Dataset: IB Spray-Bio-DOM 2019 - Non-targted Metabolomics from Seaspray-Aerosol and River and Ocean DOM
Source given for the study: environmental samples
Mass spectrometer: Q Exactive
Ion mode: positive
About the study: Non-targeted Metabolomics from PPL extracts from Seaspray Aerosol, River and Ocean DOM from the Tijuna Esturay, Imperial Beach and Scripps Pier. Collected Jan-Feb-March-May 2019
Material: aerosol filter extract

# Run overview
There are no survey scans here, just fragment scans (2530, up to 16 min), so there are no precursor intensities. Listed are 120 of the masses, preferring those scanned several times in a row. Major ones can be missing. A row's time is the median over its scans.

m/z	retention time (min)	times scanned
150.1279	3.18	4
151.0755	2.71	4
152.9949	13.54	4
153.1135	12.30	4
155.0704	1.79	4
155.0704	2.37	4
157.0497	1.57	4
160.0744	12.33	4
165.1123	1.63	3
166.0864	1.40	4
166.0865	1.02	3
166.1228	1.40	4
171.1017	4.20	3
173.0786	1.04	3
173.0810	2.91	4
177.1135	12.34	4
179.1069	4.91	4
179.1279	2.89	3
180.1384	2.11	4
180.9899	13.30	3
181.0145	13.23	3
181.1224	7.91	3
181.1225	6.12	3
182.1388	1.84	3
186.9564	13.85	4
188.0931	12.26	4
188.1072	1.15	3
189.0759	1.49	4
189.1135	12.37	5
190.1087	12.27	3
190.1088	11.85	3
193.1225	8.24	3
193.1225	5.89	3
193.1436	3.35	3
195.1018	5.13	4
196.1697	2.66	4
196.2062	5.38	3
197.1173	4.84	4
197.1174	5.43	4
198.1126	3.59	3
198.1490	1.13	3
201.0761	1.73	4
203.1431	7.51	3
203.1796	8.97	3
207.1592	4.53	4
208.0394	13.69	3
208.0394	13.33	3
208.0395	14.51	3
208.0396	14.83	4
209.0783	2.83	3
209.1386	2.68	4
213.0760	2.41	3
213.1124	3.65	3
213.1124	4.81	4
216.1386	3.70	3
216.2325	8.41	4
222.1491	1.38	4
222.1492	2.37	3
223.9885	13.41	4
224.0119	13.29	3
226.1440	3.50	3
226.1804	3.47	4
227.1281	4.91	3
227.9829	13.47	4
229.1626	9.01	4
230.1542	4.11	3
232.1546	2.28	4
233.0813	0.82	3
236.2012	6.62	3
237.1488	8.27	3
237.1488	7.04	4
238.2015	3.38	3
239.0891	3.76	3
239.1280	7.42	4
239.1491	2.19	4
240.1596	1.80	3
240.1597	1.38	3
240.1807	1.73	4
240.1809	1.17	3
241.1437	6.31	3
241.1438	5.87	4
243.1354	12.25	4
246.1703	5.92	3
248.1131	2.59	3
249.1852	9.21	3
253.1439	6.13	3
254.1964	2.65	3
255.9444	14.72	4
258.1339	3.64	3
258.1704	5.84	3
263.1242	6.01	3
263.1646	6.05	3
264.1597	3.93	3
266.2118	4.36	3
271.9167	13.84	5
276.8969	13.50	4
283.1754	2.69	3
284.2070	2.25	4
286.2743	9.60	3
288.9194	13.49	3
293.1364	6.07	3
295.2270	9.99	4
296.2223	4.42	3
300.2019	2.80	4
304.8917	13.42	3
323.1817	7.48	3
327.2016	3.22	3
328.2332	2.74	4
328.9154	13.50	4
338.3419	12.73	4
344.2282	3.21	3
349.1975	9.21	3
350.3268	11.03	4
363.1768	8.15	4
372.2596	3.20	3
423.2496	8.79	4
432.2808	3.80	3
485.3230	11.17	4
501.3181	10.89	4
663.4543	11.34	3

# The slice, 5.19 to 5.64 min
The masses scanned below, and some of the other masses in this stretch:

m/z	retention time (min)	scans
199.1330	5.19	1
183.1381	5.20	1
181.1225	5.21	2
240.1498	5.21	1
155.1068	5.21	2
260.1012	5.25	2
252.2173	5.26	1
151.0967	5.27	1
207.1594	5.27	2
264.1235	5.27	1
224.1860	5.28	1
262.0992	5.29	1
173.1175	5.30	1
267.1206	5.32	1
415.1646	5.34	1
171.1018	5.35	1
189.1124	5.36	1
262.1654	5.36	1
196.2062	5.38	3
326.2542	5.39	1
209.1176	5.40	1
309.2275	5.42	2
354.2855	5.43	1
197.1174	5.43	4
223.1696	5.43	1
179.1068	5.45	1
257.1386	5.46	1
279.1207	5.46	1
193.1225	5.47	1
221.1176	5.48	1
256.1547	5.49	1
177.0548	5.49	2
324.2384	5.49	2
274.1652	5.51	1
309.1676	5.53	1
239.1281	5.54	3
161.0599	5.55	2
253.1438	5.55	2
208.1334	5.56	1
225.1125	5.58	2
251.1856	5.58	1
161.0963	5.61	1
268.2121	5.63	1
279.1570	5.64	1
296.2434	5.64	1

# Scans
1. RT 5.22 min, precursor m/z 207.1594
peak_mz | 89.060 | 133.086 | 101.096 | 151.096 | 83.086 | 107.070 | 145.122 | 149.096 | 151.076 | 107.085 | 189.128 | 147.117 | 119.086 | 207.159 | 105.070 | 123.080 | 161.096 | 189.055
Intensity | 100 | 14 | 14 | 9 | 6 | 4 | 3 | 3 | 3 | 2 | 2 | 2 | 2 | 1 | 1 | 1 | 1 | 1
[M+H]+ of C10H22O4: Triethylene glycol monobutyl ether, CCCCOCCOCCOCCO. Likely class: Organooxygen compounds.
Assigned peaks:
  83.086 C6H11+
  89.060 C4H9O2+ (piece *CCOCCO)
  101.096 C6H13O+ (piece *CCOCCCC)
  151.096 C6H15O4+ (piece *OCCOCCOCCO)
  207.159 C10H23O4+ (precursor)
Possible structures for C10H22O4 [M+H]+ (probability):
  Triethylene glycol monobutyl ether, CCCCOCCOCCOCCO 98%
  none of these 2%

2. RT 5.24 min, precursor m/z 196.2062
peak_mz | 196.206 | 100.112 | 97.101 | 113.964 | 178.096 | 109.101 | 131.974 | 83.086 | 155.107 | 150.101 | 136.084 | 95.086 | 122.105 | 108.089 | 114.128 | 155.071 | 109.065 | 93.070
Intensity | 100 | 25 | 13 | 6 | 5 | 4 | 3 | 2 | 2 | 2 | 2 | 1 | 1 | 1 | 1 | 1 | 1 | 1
C13H26N+; most likely C13H25N as [M+H]+. No structure assigned. Likely class: Organonitrogen compounds.
Assigned peaks:
  83.086 C6H11+
  95.086 C7H11+
  97.101 C7H13+ loss of C6H13N
  100.112 C6H14N+ loss of C7H12
  109.101 C8H13+ loss of C5H13N
  114.128 C7H16N+ loss of C6H10
  196.206 C13H26N+ (precursor)

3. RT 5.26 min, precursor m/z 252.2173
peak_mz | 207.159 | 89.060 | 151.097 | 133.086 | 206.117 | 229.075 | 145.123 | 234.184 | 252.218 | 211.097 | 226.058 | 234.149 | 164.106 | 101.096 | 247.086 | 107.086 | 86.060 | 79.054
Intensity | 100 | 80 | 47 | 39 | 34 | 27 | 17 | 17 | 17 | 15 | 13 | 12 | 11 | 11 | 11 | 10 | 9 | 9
C12H30NO4+; most likely C12H26O4 as [M+NH4]+. No structure assigned. This scan alone may not settle the call.
Assigned peaks:
  79.054 C6H7+
  89.060 C4H9O2+
  101.096 C6H13O+
  107.086 C8H11+
  151.097 C6H15O4+
  207.159 C10H23O4+ loss of C2H7N
  252.218 C12H30NO4+ (precursor)

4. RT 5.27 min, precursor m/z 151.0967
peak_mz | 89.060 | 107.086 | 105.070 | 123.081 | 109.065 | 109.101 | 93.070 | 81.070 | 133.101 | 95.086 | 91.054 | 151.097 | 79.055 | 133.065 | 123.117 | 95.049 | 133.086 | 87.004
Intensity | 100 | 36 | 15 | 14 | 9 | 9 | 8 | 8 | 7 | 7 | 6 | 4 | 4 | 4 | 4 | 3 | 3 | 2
Likely Triethylene glycol, OCCOCCOCCO (C6H14O4, [M+H]+). Likely class: Organooxygen compounds.
Assigned peaks:
  89.060 C4H9O2+ (piece *CCOCCO)
  151.097 C6H15O4+ (precursor)
Possible structures for C6H14O4 [M+H]+ (probability):
  Triethylene glycol, OCCOCCOCCO 79%
  none of these 21%

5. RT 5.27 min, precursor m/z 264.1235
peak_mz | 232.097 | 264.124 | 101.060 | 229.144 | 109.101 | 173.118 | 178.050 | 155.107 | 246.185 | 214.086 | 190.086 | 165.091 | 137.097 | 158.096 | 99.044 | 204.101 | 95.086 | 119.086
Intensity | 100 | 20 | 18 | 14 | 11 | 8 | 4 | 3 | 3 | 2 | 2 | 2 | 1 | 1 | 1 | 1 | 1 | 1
C14H18NO4+; most likely C14H17NO4 as [M+H]+. No structure assigned.
Assigned peaks:
  101.060 C5H9O2+
  109.101 C8H13+
  232.097 C13H14NO3+ loss of CH4O
  264.124 C14H18NO4+ (precursor)

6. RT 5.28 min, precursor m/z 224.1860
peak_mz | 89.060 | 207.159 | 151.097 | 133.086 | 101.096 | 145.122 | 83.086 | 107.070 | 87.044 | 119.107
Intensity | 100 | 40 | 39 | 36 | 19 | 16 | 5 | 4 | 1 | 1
Elutes with scan 1, and the two masses fit one molecule, C10H22O4, as [M+H]+ there and [M+NH4]+ here. [M+NH4]+ of C10H22O4: Triethylene glycol monobutyl ether, CCCCOCCOCCOCCO. Likely class: Organooxygen compounds.
Assigned peaks:
  83.086 C6H11+
  89.060 C4H9O2+ (piece *CCOCCO)
  101.096 C6H13O+ (piece *CCOCCCC)
  145.122 C8H17O2+ (piece *CCOCCOCCCC)
  151.097 C6H15O4+ (piece *OCCOCCOCCO)
  207.159 C10H23O4+ loss of NH3
Possible structures for C10H22O4 [M+NH4]+ (probability):
  Triethylene glycol monobutyl ether, CCCCOCCOCCOCCO 96%
  none of these 4%

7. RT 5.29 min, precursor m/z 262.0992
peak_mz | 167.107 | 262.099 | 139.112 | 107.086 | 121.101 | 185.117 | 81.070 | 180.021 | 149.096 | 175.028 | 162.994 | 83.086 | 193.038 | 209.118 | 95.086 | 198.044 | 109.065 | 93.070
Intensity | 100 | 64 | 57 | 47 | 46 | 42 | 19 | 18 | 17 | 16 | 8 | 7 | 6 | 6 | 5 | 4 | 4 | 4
Small ions: 149.096 C10H13O+, 107.086 C8H11+, 83.086 C6H11+, 81.070 C6H9+.

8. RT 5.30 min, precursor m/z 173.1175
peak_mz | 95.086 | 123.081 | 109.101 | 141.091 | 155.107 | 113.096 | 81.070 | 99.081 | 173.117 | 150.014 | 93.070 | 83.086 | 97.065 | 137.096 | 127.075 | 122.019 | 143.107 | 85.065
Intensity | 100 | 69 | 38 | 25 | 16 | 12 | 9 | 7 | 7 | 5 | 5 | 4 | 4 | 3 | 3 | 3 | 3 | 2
Composition C9H17O3+; not identified further.
Assigned peaks:
  81.070 C6H9+ loss of C3H8O3
  93.070 C7H9+
  95.086 C7H11+ loss of C2H6O3
  99.081 C6H11O+ loss of C3H6O2
  109.101 C8H13+ loss of CH2O2 + H2O
  113.096 C7H13O+ loss of C2H4O2
  141.091 C8H13O2+ loss of CH4O
  155.107 C9H15O2+ loss of H2O
  173.117 C9H17O3+ (precursor)

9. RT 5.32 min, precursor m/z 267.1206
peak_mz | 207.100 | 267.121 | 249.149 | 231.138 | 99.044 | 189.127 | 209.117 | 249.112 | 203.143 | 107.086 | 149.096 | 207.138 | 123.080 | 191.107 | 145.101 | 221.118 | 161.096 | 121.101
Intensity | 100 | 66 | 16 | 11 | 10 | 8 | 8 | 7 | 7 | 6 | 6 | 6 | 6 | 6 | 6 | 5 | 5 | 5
Composition C12H20NaO5+; not identified further. This ion alone may not settle the call.
Assigned peaks:
  99.044 C5H7O2+
  107.086 C8H11+
  145.101 C11H13+
  149.096 C10H13O+
  161.096 C11H13O+
  191.107 C12H15O2+
  207.100 C10H16NaO3+ loss of C2H4O2
  209.117 C12H17O3+
  267.121 C12H20NaO5+ (precursor)

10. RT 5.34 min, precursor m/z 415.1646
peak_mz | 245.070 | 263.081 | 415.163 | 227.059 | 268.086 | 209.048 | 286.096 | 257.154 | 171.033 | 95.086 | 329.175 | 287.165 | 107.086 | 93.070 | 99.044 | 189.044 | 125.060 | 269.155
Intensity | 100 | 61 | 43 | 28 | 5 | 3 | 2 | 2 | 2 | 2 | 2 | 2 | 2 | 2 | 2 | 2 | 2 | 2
No confident match or formula.

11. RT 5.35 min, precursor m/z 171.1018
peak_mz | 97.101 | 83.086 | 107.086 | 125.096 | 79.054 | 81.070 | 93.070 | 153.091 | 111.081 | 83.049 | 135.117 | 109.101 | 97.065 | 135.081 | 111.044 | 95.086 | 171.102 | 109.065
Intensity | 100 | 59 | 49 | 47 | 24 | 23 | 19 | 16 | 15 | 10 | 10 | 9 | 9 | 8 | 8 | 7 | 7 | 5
Composition C9H15O3+; not identified further.
Assigned peaks:
  79.054 C6H7+ loss of C3H8O3
  81.070 C6H9+ loss of C3H6O3
  83.049 C5H7O+ loss of C4H8O2
  83.086 C6H11+ loss of C3H4O3
  93.070 C7H9+ loss of C2H6O3
  95.086 C7H11+ loss of C2H4O3
  97.065 C6H9O+ loss of C3H6O2
  97.101 C7H13+ loss of C2H2O3
  107.086 C8H11+ loss of CH2O2 + H2O
  109.065 C7H9O+ loss of C2H6O2
  109.101 C8H13+ loss of CH2O3
  111.044 C6H7O2+ loss of C3H8O
  111.081 C7H11O+ loss of C2H4O2
  125.096 C8H13O+ loss of CH2O2
  135.081 C9H11O+ loss of 2 H2O
  153.091 C9H13O2+ loss of H2O
  171.102 C9H15O3+ (precursor)

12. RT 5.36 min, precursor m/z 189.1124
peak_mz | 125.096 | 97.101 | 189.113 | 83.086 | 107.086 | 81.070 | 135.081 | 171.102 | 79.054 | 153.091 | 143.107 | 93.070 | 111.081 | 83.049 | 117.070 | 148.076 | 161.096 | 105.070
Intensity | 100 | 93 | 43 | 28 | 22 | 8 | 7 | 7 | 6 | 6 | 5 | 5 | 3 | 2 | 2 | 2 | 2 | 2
C9H17O4+; most likely C9H16O4 as [M+H]+. No structure assigned. Likely class: Fatty Acyls.
Assigned peaks:
  79.054 C6H7+
  81.070 C6H9+
  83.086 C6H11+
  93.070 C7H9+
  97.101 C7H13+ loss of C2H4O4
  107.086 C8H11+
  125.096 C8H13O+ loss of CH2O2 + H2O
  135.081 C9H11O+ loss of 3 H2O
  143.107 C8H15O2+ loss of CH2O2
  153.091 C9H13O2+ loss of 2 H2O
  171.102 C9H15O3+ loss of H2O
  189.113 C9H17O4+ (precursor)
Possible structures for C9H16O4 [M+H]+ (probability):
  Azelaic acid, O=C(O)CCCCCCCC(=O)O 29%
  3-ethylheptanedioic acid, CCC(CCCC(=O)O)CC(=O)O 3%
  3,4-dimethylheptanedioic acid, CC(CCC(=O)O)C(C)CC(=O)O 3%
  none of these 65%

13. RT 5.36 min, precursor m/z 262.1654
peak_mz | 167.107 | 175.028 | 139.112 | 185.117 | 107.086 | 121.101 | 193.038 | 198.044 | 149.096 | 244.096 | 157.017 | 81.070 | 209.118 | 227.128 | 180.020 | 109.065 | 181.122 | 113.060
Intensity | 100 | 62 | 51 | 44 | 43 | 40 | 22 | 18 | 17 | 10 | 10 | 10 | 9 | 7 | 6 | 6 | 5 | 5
C12H24NO5+; most likely C12H20O5 as [M+NH4]+. No structure assigned.
Assigned peaks:
  81.070 C6H9+
  107.086 C8H11+
  109.065 C7H9O+
  113.060 C6H9O2+
  139.112 C9H15O+
  149.096 C10H13O+
  167.107 C10H15O2+
  181.122 C11H17O2+
  185.117 C10H17O3+ loss of C2H7NO2
  209.118 C12H17O3+ loss of 2 H2O + NH3
  227.128 C12H19O4+ loss of H2O + NH3

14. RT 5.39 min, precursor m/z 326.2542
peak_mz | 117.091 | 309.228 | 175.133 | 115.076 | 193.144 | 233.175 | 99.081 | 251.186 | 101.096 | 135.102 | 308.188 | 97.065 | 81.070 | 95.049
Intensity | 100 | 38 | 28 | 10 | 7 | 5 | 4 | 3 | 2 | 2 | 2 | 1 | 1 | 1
[M+NH4]+ of C15H32O6; a weak lead is PPG (5), CC(O)COC(C)COC(C)COC(C)COC(C)CO or something close to it. Likely class: Organooxygen compounds.
Assigned peaks:
  99.081 C6H11O+
  115.076 C6H11O2+
  117.091 C6H13O2+
  175.133 C9H19O3+
  193.144 C9H21O4+
  233.175 C12H25O4+
  309.228 C15H33O6+ loss of NH3
Possible structures for C15H32O6 [M+NH4]+ (probability):
  PPG (5), CC(O)COC(C)COC(C)COC(C)COC(C)CO 33%
  OCCCOCCCOCCCOCCCOCCCO 22%
  CC(O)COCC(C)OCC(C)OCC(C)OCC(C)O (in silico) 6%
  CC(O)COC(C)COCC(C)OCC(C)OCC(C)O 4%
  CC(O)COCC(C)OC(C)COCC(C)OC(C)CO 3%
  none of these 32%

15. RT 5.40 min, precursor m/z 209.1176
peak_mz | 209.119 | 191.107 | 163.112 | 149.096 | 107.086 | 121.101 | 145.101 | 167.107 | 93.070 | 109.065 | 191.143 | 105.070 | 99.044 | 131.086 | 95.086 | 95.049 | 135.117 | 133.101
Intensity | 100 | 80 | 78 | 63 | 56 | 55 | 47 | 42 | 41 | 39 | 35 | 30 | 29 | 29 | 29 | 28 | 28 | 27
Elutes with scan 13, and together they fit one molecule, C12H20O5, as [M+NH4]+ there and [M+H-2H2O]+ here. That would make the ion C12H17O3+.
Assigned peaks:
  93.070 C7H9+
  95.049 C6H7O+
  95.086 C7H11+
  99.044 C5H7O2+
  105.070 C8H9+
  107.086 C8H11+
  109.065 C7H9O+
  131.086 C10H11+ loss of C2H6O3
  135.117 C10H15+ loss of C2H2O3
  145.101 C11H13+ loss of CH2O2 + H2O
  149.096 C10H13O+ loss of C2H4O2
  163.112 C11H15O+ loss of CH2O2
  167.107 C10H15O2+ loss of C2H2O
  191.107 C12H15O2+ loss of H2O
  209.119 C12H17O3+ (precursor)

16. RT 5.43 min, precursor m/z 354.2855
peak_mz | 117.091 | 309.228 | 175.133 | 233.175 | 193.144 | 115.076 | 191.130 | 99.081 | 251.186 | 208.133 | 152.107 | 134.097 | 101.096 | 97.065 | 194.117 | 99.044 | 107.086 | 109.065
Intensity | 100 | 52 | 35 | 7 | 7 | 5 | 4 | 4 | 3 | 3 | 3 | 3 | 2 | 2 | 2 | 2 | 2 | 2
C17H40NO6+; most likely C17H36O6 as [M+NH4]+. No structure assigned. Likely class: Organooxygen compounds.
Assigned peaks:
  115.076 C6H11O2+
  117.091 C6H13O2+
  175.133 C9H19O3+
  193.144 C9H21O4+
  309.228 C15H33O6+ loss of C2H7N
Possible structures for C17H36O6 [M+NH4]+ (probability):
  CCOCC(C)OCC(C)OCC(C)OCC(C)OCC(C)O 43%
  CCOC(C)COC(C)COC(C)COC(C)COC(C)CO 11%
  CCOCCCOCCCOCCCOCCCOCCCO (in silico) 3%
  none of these 43%

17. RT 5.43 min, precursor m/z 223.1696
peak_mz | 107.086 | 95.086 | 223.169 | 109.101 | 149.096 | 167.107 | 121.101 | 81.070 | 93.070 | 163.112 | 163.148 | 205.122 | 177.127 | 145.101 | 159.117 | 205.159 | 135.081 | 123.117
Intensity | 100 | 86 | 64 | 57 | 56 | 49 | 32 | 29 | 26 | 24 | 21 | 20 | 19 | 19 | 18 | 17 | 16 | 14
Composition C14H23O2+; not identified further.
Assigned peaks:
  81.070 C6H9+
  93.070 C7H9+
  95.086 C7H11+
  107.086 C8H11+
  109.101 C8H13+
  123.117 C9H15+
  135.081 C9H11O+ loss of C5H12O
  145.101 C11H13+
  149.096 C10H13O+ loss of C4H10O
  159.117 C12H15+
  163.112 C11H15O+ loss of C3H8O
  163.148 C12H19+ loss of C2H4O2
  167.107 C10H15O2+ loss of C4H8
  177.127 C12H17O+ loss of C2H6O
  205.159 C14H21O+ loss of H2O
  223.169 C14H23O2+ (precursor)

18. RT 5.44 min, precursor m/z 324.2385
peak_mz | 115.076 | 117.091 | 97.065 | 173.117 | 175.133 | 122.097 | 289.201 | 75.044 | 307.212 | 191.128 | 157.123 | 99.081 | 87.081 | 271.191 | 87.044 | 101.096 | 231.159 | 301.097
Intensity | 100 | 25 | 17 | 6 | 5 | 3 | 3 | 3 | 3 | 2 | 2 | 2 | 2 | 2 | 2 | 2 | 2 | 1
C15H34NO6+; most likely C15H30O6 as [M+NH4]+. No structure assigned.
Assigned peaks:
  97.065 C6H9O+
  115.076 C6H11O2+
  117.091 C6H13O2+
  173.117 C9H17O3+
  175.133 C9H19O3+

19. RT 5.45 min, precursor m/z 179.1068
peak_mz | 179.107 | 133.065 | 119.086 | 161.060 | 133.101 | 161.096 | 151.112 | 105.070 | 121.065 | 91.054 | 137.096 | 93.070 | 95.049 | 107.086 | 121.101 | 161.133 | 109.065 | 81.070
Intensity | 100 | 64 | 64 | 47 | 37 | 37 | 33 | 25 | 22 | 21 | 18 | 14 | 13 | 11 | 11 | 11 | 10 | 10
Composition C11H15O2+; not identified further.
Assigned peaks:
  81.070 C6H9+ loss of C5H6O2
  91.054 C7H7+ loss of C4H8O2
  93.070 C7H9+ loss of C4H6O2
  95.049 C6H7O+ loss of C5H8O
  105.070 C8H9+ loss of C3H6O2
  107.086 C8H11+ loss of C3H4O2
  109.065 C7H9O+ loss of C4H6O
  119.086 C9H11+ loss of C2H4O2
  121.065 C8H9O+ loss of C3H6O
  133.065 C9H9O+ loss of C2H6O
  137.096 C9H13O+ loss of C2H2O
  151.112 C10H15O+ loss of CO
  161.096 C11H13O+ loss of H2O
  179.107 C11H15O2+ (precursor)

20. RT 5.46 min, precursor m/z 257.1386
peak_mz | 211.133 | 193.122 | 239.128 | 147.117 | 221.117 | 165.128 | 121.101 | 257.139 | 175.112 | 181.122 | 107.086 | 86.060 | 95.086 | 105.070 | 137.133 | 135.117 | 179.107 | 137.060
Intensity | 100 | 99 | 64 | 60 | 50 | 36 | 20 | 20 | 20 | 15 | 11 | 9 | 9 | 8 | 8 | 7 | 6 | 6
Composition C13H21O5+; not identified further.
Assigned peaks:
  95.086 C7H11+
  105.070 C8H9+
  107.086 C8H11+
  135.117 C10H15+
  137.060 C8H9O2+
  137.133 C10H17+
  147.117 C11H15+
  165.128 C11H17O+ loss of C2H4O4
  175.112 C12H15O+
  179.107 C11H15O2+ loss of C2H6O3
  181.122 C11H17O2+ loss of C2H4O3
  193.122 C12H17O2+ loss of CH2O2 + H2O
  211.133 C12H19O3+ loss of CH2O2
  221.117 C13H17O3+ loss of 2 H2O
  239.128 C13H19O4+ loss of H2O
  257.139 C13H21O5+ (precursor)

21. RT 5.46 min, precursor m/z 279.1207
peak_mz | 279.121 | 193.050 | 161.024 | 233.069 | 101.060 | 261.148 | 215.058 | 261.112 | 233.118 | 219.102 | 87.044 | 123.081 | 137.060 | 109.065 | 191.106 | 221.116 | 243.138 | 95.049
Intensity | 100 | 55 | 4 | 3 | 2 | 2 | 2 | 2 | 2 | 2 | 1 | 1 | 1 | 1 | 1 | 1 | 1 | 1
Composition C13H20NaO5+; not identified further. This ion alone may not settle the call.

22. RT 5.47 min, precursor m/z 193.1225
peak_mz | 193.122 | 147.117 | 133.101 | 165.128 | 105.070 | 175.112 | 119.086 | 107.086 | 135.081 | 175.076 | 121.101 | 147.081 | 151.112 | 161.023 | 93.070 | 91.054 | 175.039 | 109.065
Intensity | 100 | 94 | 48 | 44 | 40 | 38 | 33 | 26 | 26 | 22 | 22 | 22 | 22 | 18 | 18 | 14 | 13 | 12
Composition C12H17O2+; not identified further.
Assigned peaks:
  91.054 C7H7+
  93.070 C7H9+
  105.070 C8H9+ loss of C4H8O2
  107.086 C8H11+ loss of C4H6O2
  109.065 C7H9O+ loss of C5H8O
  119.086 C9H11+ loss of C3H6O2
  135.081 C9H11O+ loss of C3H6O
  147.081 C10H11O+ loss of C2H6O
  147.117 C11H15+ loss of CH2O2
  151.112 C10H15O+ loss of C2H2O
  165.128 C11H17O+ loss of CO
  175.112 C12H15O+ loss of H2O
  193.122 C12H17O2+ (precursor)

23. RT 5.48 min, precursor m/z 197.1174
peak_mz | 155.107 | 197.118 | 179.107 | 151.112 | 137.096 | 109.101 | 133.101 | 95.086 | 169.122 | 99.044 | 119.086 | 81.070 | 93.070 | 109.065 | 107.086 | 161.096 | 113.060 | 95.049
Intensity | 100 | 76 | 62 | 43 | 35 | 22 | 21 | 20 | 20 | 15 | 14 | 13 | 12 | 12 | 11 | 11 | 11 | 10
Composition C11H17O3+; not identified further.
Assigned peaks:
  81.070 C6H9+
  93.070 C7H9+
  95.049 C6H7O+
  95.086 C7H11+
  99.044 C5H7O2+ loss of C6H10O
  107.086 C8H11+ loss of C3H6O3
  109.065 C7H9O+ loss of C4H8O2
  109.101 C8H13+ loss of C3H4O3
  113.060 C6H9O2+ loss of C5H8O
  119.086 C9H11+ loss of C2H6O3
  137.096 C9H13O+ loss of C2H4O2
  151.112 C10H15O+ loss of CH2O2
  155.107 C9H15O2+ loss of C2H2O
  161.096 C11H13O+ loss of 2 H2O
  169.122 C10H17O2+ loss of CO
  179.107 C11H15O2+ loss of H2O
  197.118 C11H17O3+ (precursor)

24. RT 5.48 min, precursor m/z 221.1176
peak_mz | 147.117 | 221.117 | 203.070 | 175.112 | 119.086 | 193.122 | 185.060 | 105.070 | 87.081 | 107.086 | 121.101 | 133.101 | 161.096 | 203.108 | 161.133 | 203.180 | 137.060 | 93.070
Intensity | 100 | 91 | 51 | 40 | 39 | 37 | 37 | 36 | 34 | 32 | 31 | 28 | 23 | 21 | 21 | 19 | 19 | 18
C13H17O3+; most likely C13H16O3 as [M+H]+. No structure assigned.
Assigned peaks:
  87.081 C5H11O+
  93.070 C7H9+
  105.070 C8H9+
  107.086 C8H11+
  119.086 C9H11+
  137.060 C8H9O2+ loss of C5H8O
  147.117 C11H15+ loss of C2H2O3
  161.096 C11H13O+ loss of C2H4O2
  175.112 C12H15O+ loss of CH2O2
  193.122 C12H17O2+ loss of CO
  221.117 C13H17O3+ (precursor)

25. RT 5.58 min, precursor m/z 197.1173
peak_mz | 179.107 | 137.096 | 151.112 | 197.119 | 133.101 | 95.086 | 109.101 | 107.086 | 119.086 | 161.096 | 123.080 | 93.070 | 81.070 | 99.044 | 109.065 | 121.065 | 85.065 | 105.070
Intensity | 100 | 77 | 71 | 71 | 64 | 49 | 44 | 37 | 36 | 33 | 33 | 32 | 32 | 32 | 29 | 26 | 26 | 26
Level 3: related to the [M+H-H2O]+ ion of 5-(6-Methyl-6-hydroxyheptyl)furan-2(5H)-one, CC(C)(O)CCCCCC1C=CC(=O)O1, with +O -CH2 (+1.9793 Da). That gives C11H17O3+. The link is tentative.
Assigned peaks:
  81.070 C6H9+
  85.065 C5H9O+
  93.070 C7H9+
  95.086 C7H11+
  99.044 C5H7O2+ loss of C6H10O
  105.070 C8H9+ loss of C3H8O3
  107.086 C8H11+ loss of C3H6O3
  109.065 C7H9O+ loss of C4H8O2
  109.101 C8H13+ loss of C3H4O3
  119.086 C9H11+ loss of C2H6O3
  121.065 C8H9O+ loss of C3H8O2
  137.096 C9H13O+ loss of C2H4O2
  151.112 C10H15O+ loss of CH2O2
  161.096 C11H13O+ loss of 2 H2O
  179.107 C11H15O2+ loss of H2O
  197.119 C11H17O3+ (precursor)

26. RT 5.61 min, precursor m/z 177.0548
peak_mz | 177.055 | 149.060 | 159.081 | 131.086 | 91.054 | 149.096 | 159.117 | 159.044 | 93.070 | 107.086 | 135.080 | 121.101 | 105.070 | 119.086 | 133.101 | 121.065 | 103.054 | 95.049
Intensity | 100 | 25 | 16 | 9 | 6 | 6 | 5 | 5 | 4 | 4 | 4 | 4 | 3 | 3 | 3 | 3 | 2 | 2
Composition C10H9O3+; not identified further. This scan alone may not settle the call.

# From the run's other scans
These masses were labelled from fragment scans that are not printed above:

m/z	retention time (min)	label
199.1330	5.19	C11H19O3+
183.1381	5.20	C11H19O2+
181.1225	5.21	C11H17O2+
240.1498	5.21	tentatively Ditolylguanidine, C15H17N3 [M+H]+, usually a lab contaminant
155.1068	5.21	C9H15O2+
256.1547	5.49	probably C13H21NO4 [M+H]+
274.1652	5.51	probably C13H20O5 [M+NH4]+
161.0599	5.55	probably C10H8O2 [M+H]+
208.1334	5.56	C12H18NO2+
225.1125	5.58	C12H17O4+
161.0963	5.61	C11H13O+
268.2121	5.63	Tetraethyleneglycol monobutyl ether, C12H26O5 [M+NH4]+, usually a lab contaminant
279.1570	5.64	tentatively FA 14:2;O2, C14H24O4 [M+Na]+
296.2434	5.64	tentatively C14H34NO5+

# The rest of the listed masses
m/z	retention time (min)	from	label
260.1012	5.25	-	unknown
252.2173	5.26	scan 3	probably C12H26O4 [M+NH4]+
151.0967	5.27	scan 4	likely Triethylene glycol, C6H14O4 [M+H]+, usually a lab contaminant
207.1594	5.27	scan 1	Triethylene glycol monobutyl ether, C10H22O4 [M+H]+, usually a lab contaminant
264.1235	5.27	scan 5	probably C14H17NO4 [M+H]+
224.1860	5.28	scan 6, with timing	probably [M+NH4]+ of the molecule that gives 207.1594 (Triethylene glycol monobutyl ether), usually a lab contaminant
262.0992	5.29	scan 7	unknown
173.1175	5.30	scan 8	C9H17O3+
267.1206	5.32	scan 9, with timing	probably [M+Na]+ of the molecule that gives 262.1654 (C12H20O5)
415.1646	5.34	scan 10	unknown
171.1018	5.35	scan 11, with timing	probably [M+H-H2O]+ of the molecule that gives 189.1124 (C9H16O4)
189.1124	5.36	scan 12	probably C9H16O4 [M+H]+
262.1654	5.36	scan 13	probably C12H20O5 [M+NH4]+
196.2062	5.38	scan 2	probably C13H25N [M+H]+
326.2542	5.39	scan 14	tentatively PPG (5) or an isomer, C15H32O6 [M+NH4]+, usually a lab contaminant
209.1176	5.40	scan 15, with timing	probably [M+H-2H2O]+ of the molecule that gives 262.1654 (C12H20O5)
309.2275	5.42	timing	probably [M+H]+ of the molecule that gives 326.2542 (tentatively PPG (5) or an isomer), usually a lab contaminant
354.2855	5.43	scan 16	probably C17H36O6 [M+NH4]+
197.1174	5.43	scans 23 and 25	C11H17O3+
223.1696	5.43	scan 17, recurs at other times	C14H23O2+ (perhaps background, or a peak's tail)
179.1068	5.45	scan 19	C11H15O2+
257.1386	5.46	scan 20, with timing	probably [M+H]+ of the molecule that gives 274.1652 (C13H20O5)
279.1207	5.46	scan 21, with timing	probably [M+Na]+ of the molecule that gives 274.1652 (C13H20O5)
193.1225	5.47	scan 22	C12H17O2+
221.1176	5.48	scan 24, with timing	probably [M+H-2H2O]+ of the molecule that gives 274.1652 (C13H20O5)
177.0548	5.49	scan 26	probably C10H9O3+
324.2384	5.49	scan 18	probably C15H30O6 [M+NH4]+
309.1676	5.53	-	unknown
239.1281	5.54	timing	probably [M+H-H2O]+ of the molecule that gives 274.1652 (C13H20O5)
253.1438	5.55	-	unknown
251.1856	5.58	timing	probably [M+H]+ of the molecule that gives 268.2121 (Tetraethyleneglycol monobutyl ether), usually a lab contaminant

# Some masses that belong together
- At 5.27 min, 2 masses probably come from one molecule, Triethylene glycol monobutyl ether (C10H22O4), usually a lab contaminant: 207.1594 [M+H]+ and 224.1860 [M+NH4]+.
- At 5.36 min, 2 masses probably come from one molecule, C9H16O4: 189.1124 [M+H]+ and 171.1018 [M+H-H2O]+.
- At 5.36 min, 3 masses probably come from one molecule, C12H20O5: 262.1654 [M+NH4]+, 267.1206 [M+Na]+ and 209.1176 [M+H-2H2O]+.
- At 5.39 min, 2 masses probably come from one molecule, tentatively PPG (5) or an isomer (C15H32O6), usually a lab contaminant: 326.2542 [M+NH4]+ and 309.2275 [M+H]+.
- At 5.51 min, 5 masses probably come from one molecule, C13H20O5: 274.1652 [M+NH4]+, 257.1386 [M+H]+, 279.1207 [M+Na]+, 239.1281 [M+H-H2O]+ and 221.1176 [M+H-2H2O]+.
- At 5.63 min, 2 masses probably come from one molecule, Tetraethyleneglycol monobutyl ether (C12H26O5), usually a lab contaminant: 268.2121 [M+NH4]+ and 251.1856 [M+H]+.